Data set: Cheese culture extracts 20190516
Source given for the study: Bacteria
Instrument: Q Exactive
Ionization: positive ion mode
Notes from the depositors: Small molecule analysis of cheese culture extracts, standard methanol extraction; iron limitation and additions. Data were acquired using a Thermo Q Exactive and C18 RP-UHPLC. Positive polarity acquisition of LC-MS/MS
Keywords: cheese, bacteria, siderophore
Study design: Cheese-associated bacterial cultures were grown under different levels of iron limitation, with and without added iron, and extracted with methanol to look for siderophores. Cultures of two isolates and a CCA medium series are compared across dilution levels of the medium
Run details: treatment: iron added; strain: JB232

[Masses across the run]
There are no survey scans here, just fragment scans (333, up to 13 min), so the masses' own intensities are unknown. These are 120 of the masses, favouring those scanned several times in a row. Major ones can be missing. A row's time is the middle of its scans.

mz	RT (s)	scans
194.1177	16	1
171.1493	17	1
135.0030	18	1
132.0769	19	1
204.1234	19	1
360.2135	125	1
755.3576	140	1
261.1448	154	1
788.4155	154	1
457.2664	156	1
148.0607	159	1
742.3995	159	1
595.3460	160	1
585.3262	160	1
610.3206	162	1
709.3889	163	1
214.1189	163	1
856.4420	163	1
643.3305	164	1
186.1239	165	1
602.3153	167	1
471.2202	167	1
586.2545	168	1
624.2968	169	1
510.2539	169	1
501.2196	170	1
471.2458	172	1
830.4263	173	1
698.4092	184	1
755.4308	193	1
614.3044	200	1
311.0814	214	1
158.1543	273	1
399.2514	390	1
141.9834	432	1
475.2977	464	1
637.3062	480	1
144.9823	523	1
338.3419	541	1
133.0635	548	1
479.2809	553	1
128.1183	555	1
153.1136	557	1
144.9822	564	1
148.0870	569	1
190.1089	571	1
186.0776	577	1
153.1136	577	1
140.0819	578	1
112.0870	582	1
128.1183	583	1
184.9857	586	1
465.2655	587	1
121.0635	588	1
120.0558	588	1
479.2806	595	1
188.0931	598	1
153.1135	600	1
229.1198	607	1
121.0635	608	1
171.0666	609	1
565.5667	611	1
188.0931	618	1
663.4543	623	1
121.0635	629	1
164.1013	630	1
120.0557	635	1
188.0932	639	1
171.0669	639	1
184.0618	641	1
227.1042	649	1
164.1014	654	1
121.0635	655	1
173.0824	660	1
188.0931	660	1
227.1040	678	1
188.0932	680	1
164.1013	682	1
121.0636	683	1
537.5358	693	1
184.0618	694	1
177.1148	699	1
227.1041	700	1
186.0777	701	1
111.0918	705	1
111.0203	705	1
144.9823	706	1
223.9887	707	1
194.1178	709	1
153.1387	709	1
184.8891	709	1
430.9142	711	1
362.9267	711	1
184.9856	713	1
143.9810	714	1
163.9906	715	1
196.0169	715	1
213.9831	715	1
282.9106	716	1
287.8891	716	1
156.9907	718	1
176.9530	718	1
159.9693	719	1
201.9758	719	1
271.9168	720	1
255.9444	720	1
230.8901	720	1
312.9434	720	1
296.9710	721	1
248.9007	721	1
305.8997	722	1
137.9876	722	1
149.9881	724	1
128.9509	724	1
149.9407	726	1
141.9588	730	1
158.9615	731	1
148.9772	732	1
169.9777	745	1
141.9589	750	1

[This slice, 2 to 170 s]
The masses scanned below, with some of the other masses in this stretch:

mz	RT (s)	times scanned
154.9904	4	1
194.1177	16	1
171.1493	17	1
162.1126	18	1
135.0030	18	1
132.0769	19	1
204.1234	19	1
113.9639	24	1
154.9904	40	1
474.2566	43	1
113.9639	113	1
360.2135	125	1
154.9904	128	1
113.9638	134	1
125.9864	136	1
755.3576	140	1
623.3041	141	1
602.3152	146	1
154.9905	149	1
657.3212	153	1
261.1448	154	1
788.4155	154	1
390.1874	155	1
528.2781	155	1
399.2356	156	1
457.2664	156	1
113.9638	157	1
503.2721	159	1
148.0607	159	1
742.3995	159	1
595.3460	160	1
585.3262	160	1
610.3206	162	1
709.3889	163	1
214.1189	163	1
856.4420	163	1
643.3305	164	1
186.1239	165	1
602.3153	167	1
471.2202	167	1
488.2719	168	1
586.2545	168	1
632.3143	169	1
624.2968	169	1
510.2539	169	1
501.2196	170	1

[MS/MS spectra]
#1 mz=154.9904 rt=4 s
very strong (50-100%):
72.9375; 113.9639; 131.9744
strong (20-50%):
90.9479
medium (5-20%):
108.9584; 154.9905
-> Reads as inorganic or metal-containing ion.

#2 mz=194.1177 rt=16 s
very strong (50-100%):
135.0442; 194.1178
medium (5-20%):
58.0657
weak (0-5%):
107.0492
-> Likely formula C11H16NO2 ([M]+, ion C11H16NO2+).
Peaks: 58.0657 C3H8N+ (C8H8O2 lost) | 107.0492 C7H7O+ (C4H9NO lost) | 135.0442 C8H7O2+ (C3H9N lost) | 194.1178 precursor
Ranked candidates for C11H16NO2 [M]+: (4-carboxyphenyl)methyl-trimethylazanium, C[N+](C)(C)Cc1ccc(C(=O)O)cc1 (56%) | (3-carboxyphenyl)methyl-trimethylazanium, C[N+](C)(C)Cc1cccc(C(=O)O)c1 (6%) | none of these (38%)

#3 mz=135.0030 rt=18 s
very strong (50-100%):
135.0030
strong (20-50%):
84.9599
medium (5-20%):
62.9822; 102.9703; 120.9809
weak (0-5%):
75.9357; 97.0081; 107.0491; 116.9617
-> Reads as inorganic or metal-containing ion.

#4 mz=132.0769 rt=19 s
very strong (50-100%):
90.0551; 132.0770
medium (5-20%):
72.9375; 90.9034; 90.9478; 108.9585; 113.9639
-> Likely Creatine, CN(CC(=O)O)C(=N)N (C4H9N3O2, [M+H]+). Likely class: Carboxylic acids and derivatives.
Peaks: 90.0551 C3H8NO2+ (CH2N2 lost) | 132.0770 precursor
Ranked candidates for C4H9N3O2 [M+H]+: Creatine, CN(CC(=O)O)C(=N)N (85%) | none of these (15%)

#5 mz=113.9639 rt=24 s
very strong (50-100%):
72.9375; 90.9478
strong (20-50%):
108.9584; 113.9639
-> Probably not a sample metabolite as such: iron adduct ion, FeC2H4NO+.

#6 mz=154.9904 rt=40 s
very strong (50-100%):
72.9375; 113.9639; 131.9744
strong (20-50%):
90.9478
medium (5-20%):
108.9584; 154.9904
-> Reads as inorganic or metal-containing ion.

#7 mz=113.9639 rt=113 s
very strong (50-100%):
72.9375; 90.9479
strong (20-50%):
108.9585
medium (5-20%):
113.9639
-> Probably not a sample metabolite as such: iron adduct ion, FeC2H4NO+.

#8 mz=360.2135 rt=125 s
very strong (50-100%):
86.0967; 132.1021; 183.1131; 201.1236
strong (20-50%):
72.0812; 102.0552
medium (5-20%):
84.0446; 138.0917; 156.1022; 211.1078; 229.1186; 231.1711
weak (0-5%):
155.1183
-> Tentatively Glu-Val-Leu, CC(C)CC(NC(=O)C(NC(=O)C(N)CCC(=O)O)C(C)C)C(=O)O or a related isomer (C16H29N3O6, [M+H]+). Likely class: Carboxylic acids and derivatives.
Peaks: 72.0812 C4H10N+ | 84.0446 C4H6NO+ | 86.0967 C5H12N+ | 102.0552 C4H8NO2+ | 132.1021 C6H14NO2+ | 138.0917 C8H12NO+ | 155.1183 C8H15N2O+ | 156.1022 C8H14NO2+ | 183.1131 C9H15N2O2+ (C7H15NO4 lost) | 201.1236 C9H17N2O3+ (C7H13NO3 lost) | 211.1078 C10H15N2O3+ (C6H15NO3 lost) | 229.1186 C10H17N2O4+ (C6H13NO2 lost) | 231.1711 C11H23N2O3+ (C5H7NO3 lost)
Ranked candidates for C16H29N3O6 [M+H]+: Glu-Val-Leu, CC(C)CC(NC(=O)C(NC(=O)C(N)CCC(=O)O)C(C)C)C(=O)O (26%) | Glu-Val-Ile, CCC(C)C(NC(=O)C(NC(=O)C(N)CCC(=O)O)C(C)C)C(=O)O (5%) | none of these (69%)

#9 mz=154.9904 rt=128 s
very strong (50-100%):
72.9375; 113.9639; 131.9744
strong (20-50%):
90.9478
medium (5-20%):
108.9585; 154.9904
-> Reads as inorganic or metal-containing ion.

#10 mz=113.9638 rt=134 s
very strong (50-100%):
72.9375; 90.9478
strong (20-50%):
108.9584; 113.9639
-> Probably not a sample metabolite as such: iron adduct ion, FeC2H4NO+.

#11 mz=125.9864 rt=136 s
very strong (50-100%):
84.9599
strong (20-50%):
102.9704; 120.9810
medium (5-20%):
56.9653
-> Probably not a sample metabolite as such: calcium adduct ion, CaC3H4NO2+.

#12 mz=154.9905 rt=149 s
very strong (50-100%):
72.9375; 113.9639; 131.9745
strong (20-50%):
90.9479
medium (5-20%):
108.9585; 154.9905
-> Reads as inorganic or metal-containing ion.

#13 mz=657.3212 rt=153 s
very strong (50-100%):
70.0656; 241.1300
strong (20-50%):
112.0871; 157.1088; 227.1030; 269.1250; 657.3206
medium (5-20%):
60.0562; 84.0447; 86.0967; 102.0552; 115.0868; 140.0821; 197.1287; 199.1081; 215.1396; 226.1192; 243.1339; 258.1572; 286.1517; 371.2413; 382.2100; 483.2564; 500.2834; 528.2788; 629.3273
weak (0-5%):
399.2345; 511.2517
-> Mass differences fit CO to 629.3273, C5H7NO3 to 528.2788. Fragments with one fitting formula: 157.1088 C6H13N4O+, 140.0821 C6H10N3O+, 115.0868 C5H11N2O+, 112.0871 C5H10N3+, 102.0552 C4H8NO2+, 86.0967 C5H12N+, 84.0447 C4H6NO+, 70.0656 C4H8N+. Commonly read as 70.0656 (proline immonium), though other structures fit.

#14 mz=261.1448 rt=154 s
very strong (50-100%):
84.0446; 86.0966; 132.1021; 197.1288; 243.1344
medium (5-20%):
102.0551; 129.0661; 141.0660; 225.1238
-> Tentatively Glu-Leu, CC(C)CC(NC(=O)C(N)CCC(=O)O)C(=O)O or a related isomer (C11H20N2O5, [M+H]+). Likely class: Carboxylic acids and derivatives.
Peaks: 84.0446 C4H6NO+ (C7H15NO4 lost) | 86.0966 C5H12N+ (C6H9NO5 lost) | 102.0551 C4H8NO2+ (C7H13NO3 lost) | 129.0661 C5H9N2O2+ (C6H12O3 lost) | 132.1021 C6H14NO2+ (C5H7NO3 lost) | 141.0660 C6H9N2O2+ (C5H12O3 lost) | 197.1288 C10H17N2O2+ (CH2O2 + H2O lost) | 225.1238 C11H17N2O3+ (2 H2O lost) | 243.1344 C11H19N2O4+ (H2O lost)
Ranked candidates for C11H20N2O5 [M+H]+: Glu-Leu, CC(C)CC(NC(=O)C(N)CCC(=O)O)C(=O)O (31%) | glutamylisoleucine, CCC(C)C(NC(=O)C(N)CCC(=O)O)C(=O)O (4%) | none of these (65%)

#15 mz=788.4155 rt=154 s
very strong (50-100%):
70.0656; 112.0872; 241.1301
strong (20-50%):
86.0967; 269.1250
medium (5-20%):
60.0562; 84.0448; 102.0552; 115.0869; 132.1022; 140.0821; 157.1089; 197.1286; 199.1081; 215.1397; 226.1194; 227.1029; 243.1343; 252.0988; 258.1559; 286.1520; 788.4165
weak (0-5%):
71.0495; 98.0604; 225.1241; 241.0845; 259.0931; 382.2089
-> Likely formula C33H57N9O13 ([M+H]+, ion C33H58N9O13+).
Peaks: 70.0656 C4H8N+ | 84.0448 C4H6NO+ | 86.0967 C5H12N+ | 98.0604 C5H8NO+ | 102.0552 C4H8NO2+ | 112.0872 C5H10N3+ | 115.0869 C5H11N2O+ | 132.1022 C6H14NO2+ | 140.0821 C6H10N3O+ | 157.1089 C6H13N4O+ | 197.1286 C10H17N2O2+ | 199.1081 C9H15N2O3+ | 215.1397 C10H19N2O3+ | 225.1241 C11H17N2O3+ | 226.1194 C10H16N3O3+ | 227.1029 C10H15N2O4+ | 241.0845 C11H9N6O+ | 241.1301 C10H17N4O3+ | 258.1559 C10H20N5O3+ | 269.1250 C11H17N4O4+ | 788.4165 precursor

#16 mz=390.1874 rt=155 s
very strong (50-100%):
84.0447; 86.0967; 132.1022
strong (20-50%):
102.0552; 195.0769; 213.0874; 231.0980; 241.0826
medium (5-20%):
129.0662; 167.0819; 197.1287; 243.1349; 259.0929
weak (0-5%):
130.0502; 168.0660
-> Tentatively Glu-Glu-Leu, CC(C)CC(NC(=O)C(CCC(=O)O)NC(=O)C(N)CCC(=O)O)C(=O)O or a related isomer (C16H27N3O8, [M+H]+).
Peaks: 84.0447 C4H6NO+ | 86.0967 C5H12N+ | 102.0552 C4H8NO2+ | 129.0662 C5H9N2O2+ | 130.0502 C5H8NO3+ | 132.1022 C6H14NO2+ | 167.0819 C8H11N2O2+ | 195.0769 C9H11N2O3+ (C7H17NO5 lost) | 197.1287 C10H17N2O2+ (C6H11NO6 lost) | 213.0874 C9H13N2O4+ (C7H15NO4 lost) | 231.0980 C9H15N2O5+ (C7H13NO3 lost) | 241.0826 C10H13N2O5+ (C6H15NO3 lost) | 243.1349 C11H19N2O4+ (C5H9NO4 lost) | 259.0929 C10H15N2O6+ (C6H13NO2 lost)
Ranked candidates for C16H27N3O8 [M+H]+: Glu-Glu-Leu, CC(C)CC(NC(=O)C(CCC(=O)O)NC(=O)C(N)CCC(=O)O)C(=O)O (34%) | Glu-Glu-Ile, CCC(C)C(NC(=O)C(CCC(=O)O)NC(=O)C(N)CCC(=O)O)C(=O)O (10%) | none of these (56%)

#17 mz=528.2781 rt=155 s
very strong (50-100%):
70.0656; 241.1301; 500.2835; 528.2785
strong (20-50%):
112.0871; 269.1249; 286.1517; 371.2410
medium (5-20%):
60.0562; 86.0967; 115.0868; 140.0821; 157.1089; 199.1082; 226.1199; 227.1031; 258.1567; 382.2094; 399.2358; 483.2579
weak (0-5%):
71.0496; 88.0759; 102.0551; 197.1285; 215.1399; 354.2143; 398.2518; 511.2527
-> Best ion formula, uncertain: C22H38N7O8+.
Peaks: 70.0656 C4H8N+ | 86.0967 C5H12N+ | 102.0551 C4H8NO2+ | 112.0871 C5H10N3+ | 115.0868 C5H11N2O+ | 140.0821 C6H10N3O+ | 157.1089 C6H13N4O+ | 197.1285 C10H17N2O2+ | 199.1082 C9H15N2O3+ | 215.1399 C10H19N2O3+ | 227.1031 C10H15N2O4+ | 241.1301 C10H17N4O3+ | 258.1567 C10H20N5O3+ | 269.1249 C11H17N4O4+ | 286.1517 C11H20N5O4+ | 354.2143 C16H28N5O4+ (C6H10N2O4 lost) | 371.2410 C16H31N6O4+ (C6H7NO4 lost) | 382.2094 C17H28N5O5+ (C5H10N2O3 lost) | 398.2518 C17H32N7O4+ (C5H6O4 lost) | 399.2358 C17H31N6O5+ (C5H7NO3 lost) | 483.2579 C21H35N6O7+ (CH3NO lost) | 500.2835 C21H38N7O7+ (CO lost) | 511.2527 C22H35N6O8+ (NH3 lost) | 528.2785 precursor

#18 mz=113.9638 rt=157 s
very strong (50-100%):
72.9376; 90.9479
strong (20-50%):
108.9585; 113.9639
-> Probably not a sample metabolite as such: iron adduct ion, FeC2H4NO+.

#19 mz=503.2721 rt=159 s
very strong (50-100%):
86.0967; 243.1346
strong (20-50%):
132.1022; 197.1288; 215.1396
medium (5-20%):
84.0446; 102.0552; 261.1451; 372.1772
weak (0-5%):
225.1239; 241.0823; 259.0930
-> Tentatively CC(C)CC(N)C(=O)NC(CCC(=O)O)C(=O)NC(CCC(=O)O)C(=O)NC(CC(C)C)C(=O)O or a related isomer (C22H38N4O9, [M+H]+). Likely class: Polypeptides.
Peaks: 84.0446 C4H6NO+ | 86.0967 C5H12N+ | 102.0552 C4H8NO2+ | 132.1022 C6H14NO2+ | 197.1288 C10H17N2O2+ | 215.1396 C10H19N2O3+ | 243.1346 C11H19N2O4+ | 259.0930 C10H15N2O6+ | 261.1451 C11H21N2O5+ | 372.1772 C16H26N3O7+ (C6H13NO2 lost)
Ranked candidates for C22H38N4O9 [M+H]+: CC(C)CC(N)C(=O)NC(CCC(=O)O)C(=O)NC(CCC(=O)O)C(=O)NC(CC(C)C)C(=O)O (34%) | none of these (66%)

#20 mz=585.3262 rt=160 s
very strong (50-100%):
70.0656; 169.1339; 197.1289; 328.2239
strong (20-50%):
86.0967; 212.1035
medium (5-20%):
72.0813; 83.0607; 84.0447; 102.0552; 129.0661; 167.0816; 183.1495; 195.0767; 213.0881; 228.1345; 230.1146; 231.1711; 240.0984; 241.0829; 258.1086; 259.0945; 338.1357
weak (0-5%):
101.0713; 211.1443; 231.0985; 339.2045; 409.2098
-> Tentatively CC(C)CC(NC(=O)C(NC(=O)C1CCCN1C(=O)C(CCC(=O)O)NC(=O)C(N)CCC(N)=O)C(C)C)C(=O)O or a related isomer (C26H44N6O9, [M+H]+).
Peaks: 70.0656 C4H8N+ | 72.0813 C4H10N+ | 83.0607 C4H7N2+ | 84.0447 C4H6NO+ | 86.0967 C5H12N+ | 101.0713 C4H9N2O+ | 102.0552 C4H8NO2+ | 129.0661 C5H9N2O2+ | 167.0816 C8H11N2O2+ | 169.1339 C9H17N2O+ | 183.1495 C10H19N2O+ | 195.0767 C9H11N2O3+ | 197.1289 C10H17N2O2+ | 211.1443 C11H19N2O2+ | 212.1035 C9H14N3O3+ | 228.1345 C10H18N3O3+ | 230.1146 C9H16N3O4+ | 231.1711 C11H23N2O3+ | 240.0984 C10H14N3O4+ | 258.1086 C10H16N3O5+ | 259.0945 C11H11N6O2+ | 328.2239 C16H30N3O4+ | 338.1357 C15H20N3O6+ | 409.2098 C19H29N4O6+ (C7H16N2O3 lost)
Ranked candidates for C26H44N6O9 [M+H]+: CC(C)CC(NC(=O)C(NC(=O)C1CCCN1C(=O)C(CCC(=O)O)NC(=O)C(N)CCC(N)=O)C(C)C)C(=O)O (10%) | none of these (90%)

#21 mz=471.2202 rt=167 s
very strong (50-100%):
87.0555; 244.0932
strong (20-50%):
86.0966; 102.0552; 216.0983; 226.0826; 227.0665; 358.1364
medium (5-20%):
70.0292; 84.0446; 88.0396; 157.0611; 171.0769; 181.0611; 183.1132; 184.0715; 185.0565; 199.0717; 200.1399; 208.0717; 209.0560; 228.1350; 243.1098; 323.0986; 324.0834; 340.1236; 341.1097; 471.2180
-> Best ion formula, uncertain: C19H31N6O8+.
Peaks: 70.0292 C3H4NO+ | 84.0446 C4H6NO+ | 86.0966 C5H12N+ | 87.0555 C3H7N2O+ | 88.0396 C3H6NO2+ | 102.0552 C4H8NO2+ | 157.0611 C6H9N2O3+ | 171.0769 C7H11N2O3+ | 181.0611 C8H9N2O3+ | 183.1132 C9H15N2O2+ | 184.0715 C7H10N3O3+ | 199.0717 C8H11N2O4+ | 200.1399 C9H18N3O2+ | 208.0717 C9H10N3O3+ | 209.0560 C9H9N2O4+ | 216.0983 C8H14N3O4+ | 226.0826 C9H12N3O4+ | 227.0665 C9H11N2O5+ | 228.1350 C10H18N3O3+ | 243.1098 C9H15N4O4+ | 244.0932 C9H14N3O5+ | 323.0986 C13H15N4O6+ (C6H16N2O2 lost) | 324.0834 C13H14N3O7+ (C6H17N3O lost) | 341.1097 C13H17N4O7+ (C6H14N2O lost) | 358.1364 C13H20N5O7+ (C6H11NO lost) | 471.2180 precursor

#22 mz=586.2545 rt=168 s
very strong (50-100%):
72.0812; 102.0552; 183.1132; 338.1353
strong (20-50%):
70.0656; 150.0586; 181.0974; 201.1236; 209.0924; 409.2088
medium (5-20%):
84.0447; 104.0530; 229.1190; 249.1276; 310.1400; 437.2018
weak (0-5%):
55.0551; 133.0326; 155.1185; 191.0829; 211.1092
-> Best ion formula, uncertain: C25H40N5O9S+.
Peaks: 70.0656 C4H8N+ | 72.0812 C4H10N+ | 84.0447 C4H6NO+ | 102.0552 C4H8NO2+ | 104.0530 C4H10NS+ | 133.0326 C5H9O2S+ | 150.0586 C5H12NO2S+ | 155.1185 C8H15N2O+ | 181.0974 C9H13N2O2+ | 183.1132 C9H15N2O2+ | 201.1236 C9H17N2O3+ | 209.0924 C10H13N2O3+ | 229.1190 C10H17N2O4+ | 310.1400 C14H20N3O5+ | 338.1353 C15H20N3O6+ | 409.2088 C19H29N4O6+ (C6H11NO3S lost) | 437.2018 C24H29N4O2S+
Ranked candidates for C25H39N5O9S [M+H]+: CSCCC(NC(=O)C(NC(=O)C(CCC(=O)O)NC(=O)C1CCCN1C(=O)C1CCC(=O)N1)C(C)C)C(=O)O (in silico) (10%) | none of these (90%)

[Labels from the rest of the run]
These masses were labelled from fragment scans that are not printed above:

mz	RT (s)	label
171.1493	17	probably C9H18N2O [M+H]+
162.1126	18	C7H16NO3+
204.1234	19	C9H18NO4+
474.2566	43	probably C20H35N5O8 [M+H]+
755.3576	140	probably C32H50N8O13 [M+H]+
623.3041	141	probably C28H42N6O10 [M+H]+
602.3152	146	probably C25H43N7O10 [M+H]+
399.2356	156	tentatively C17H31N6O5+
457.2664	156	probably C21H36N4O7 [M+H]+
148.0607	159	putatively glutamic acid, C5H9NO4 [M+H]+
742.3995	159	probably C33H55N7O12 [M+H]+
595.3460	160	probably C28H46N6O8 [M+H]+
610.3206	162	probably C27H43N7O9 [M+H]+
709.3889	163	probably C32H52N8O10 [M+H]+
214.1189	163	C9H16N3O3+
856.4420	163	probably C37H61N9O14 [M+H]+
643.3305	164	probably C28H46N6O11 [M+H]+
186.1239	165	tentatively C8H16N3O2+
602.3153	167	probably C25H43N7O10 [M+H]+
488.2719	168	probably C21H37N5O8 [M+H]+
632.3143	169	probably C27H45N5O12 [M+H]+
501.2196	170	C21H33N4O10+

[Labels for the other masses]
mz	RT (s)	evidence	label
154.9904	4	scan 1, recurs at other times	probably an inorganic or metal-containing ion (perhaps background, or a peak's tail)
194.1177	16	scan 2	probably C11H16NO2 [M]+
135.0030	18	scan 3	probably an inorganic or metal-containing ion
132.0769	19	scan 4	likely Creatine, C4H9N3O2 [M+H]+
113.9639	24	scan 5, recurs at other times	probably an iron adduct ion (perhaps background, or a peak's tail)
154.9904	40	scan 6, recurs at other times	probably an inorganic or metal-containing ion (perhaps background, or a peak's tail)
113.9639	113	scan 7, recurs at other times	probably an iron adduct ion (perhaps background, or a peak's tail)
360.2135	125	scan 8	tentatively Glu-Val-Leu or an isomer, C16H29N3O6 [M+H]+
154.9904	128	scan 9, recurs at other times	probably an inorganic or metal-containing ion (perhaps background, or a peak's tail)
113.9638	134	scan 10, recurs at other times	probably an iron adduct ion (perhaps background, or a peak's tail)
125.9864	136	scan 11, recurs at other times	probably a calcium adduct ion (perhaps background, or a peak's tail)
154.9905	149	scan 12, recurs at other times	probably an inorganic or metal-containing ion (perhaps background, or a peak's tail)
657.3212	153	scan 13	not assigned
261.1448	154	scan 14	tentatively Glu-Leu or an isomer, C11H20N2O5 [M+H]+
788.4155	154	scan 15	probably C33H57N9O13 [M+H]+
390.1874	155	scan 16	tentatively Glu-Glu-Leu or an isomer, C16H27N3O8 [M+H]+
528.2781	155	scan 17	tentatively C22H38N7O8+
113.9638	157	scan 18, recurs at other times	probably an iron adduct ion (perhaps background, or a peak's tail)
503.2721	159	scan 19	tentatively CC(C)CC(N)C(=O)NC(CCC(=O)O)C(=O)NC(CCC(=O)O)C(=O)NC(CC(C)C)C(=O)O or an isomer, C22H38N4O9 [M+H]+
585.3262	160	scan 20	tentatively CC(C)CC(NC(=O)C(NC(=O)C1CCCN1C(=O)C(CCC(=O)O)NC(=O)C(N)CCC(N)=O)C(C)C)C(=O)O or an isomer, C26H44N6O9 [M+H]+
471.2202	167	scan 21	tentatively C19H31N6O8+
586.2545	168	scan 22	tentatively C25H40N5O9S+
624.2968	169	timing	probably [M+Na]+ of the molecule that gives 602.3153 (C25H43N7O10)
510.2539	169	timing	probably [M+Na]+ of the molecule that gives 488.2719 (C21H37N5O8)

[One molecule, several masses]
- At 167 s, 2 masses probably come from one molecule, C25H43N7O10: 602.3153 [M+H]+ and 624.2968 [M+Na]+.
- At 168 s, 2 masses probably come from one molecule, C21H37N5O8: 488.2719 [M+H]+ and 510.2539 [M+Na]+.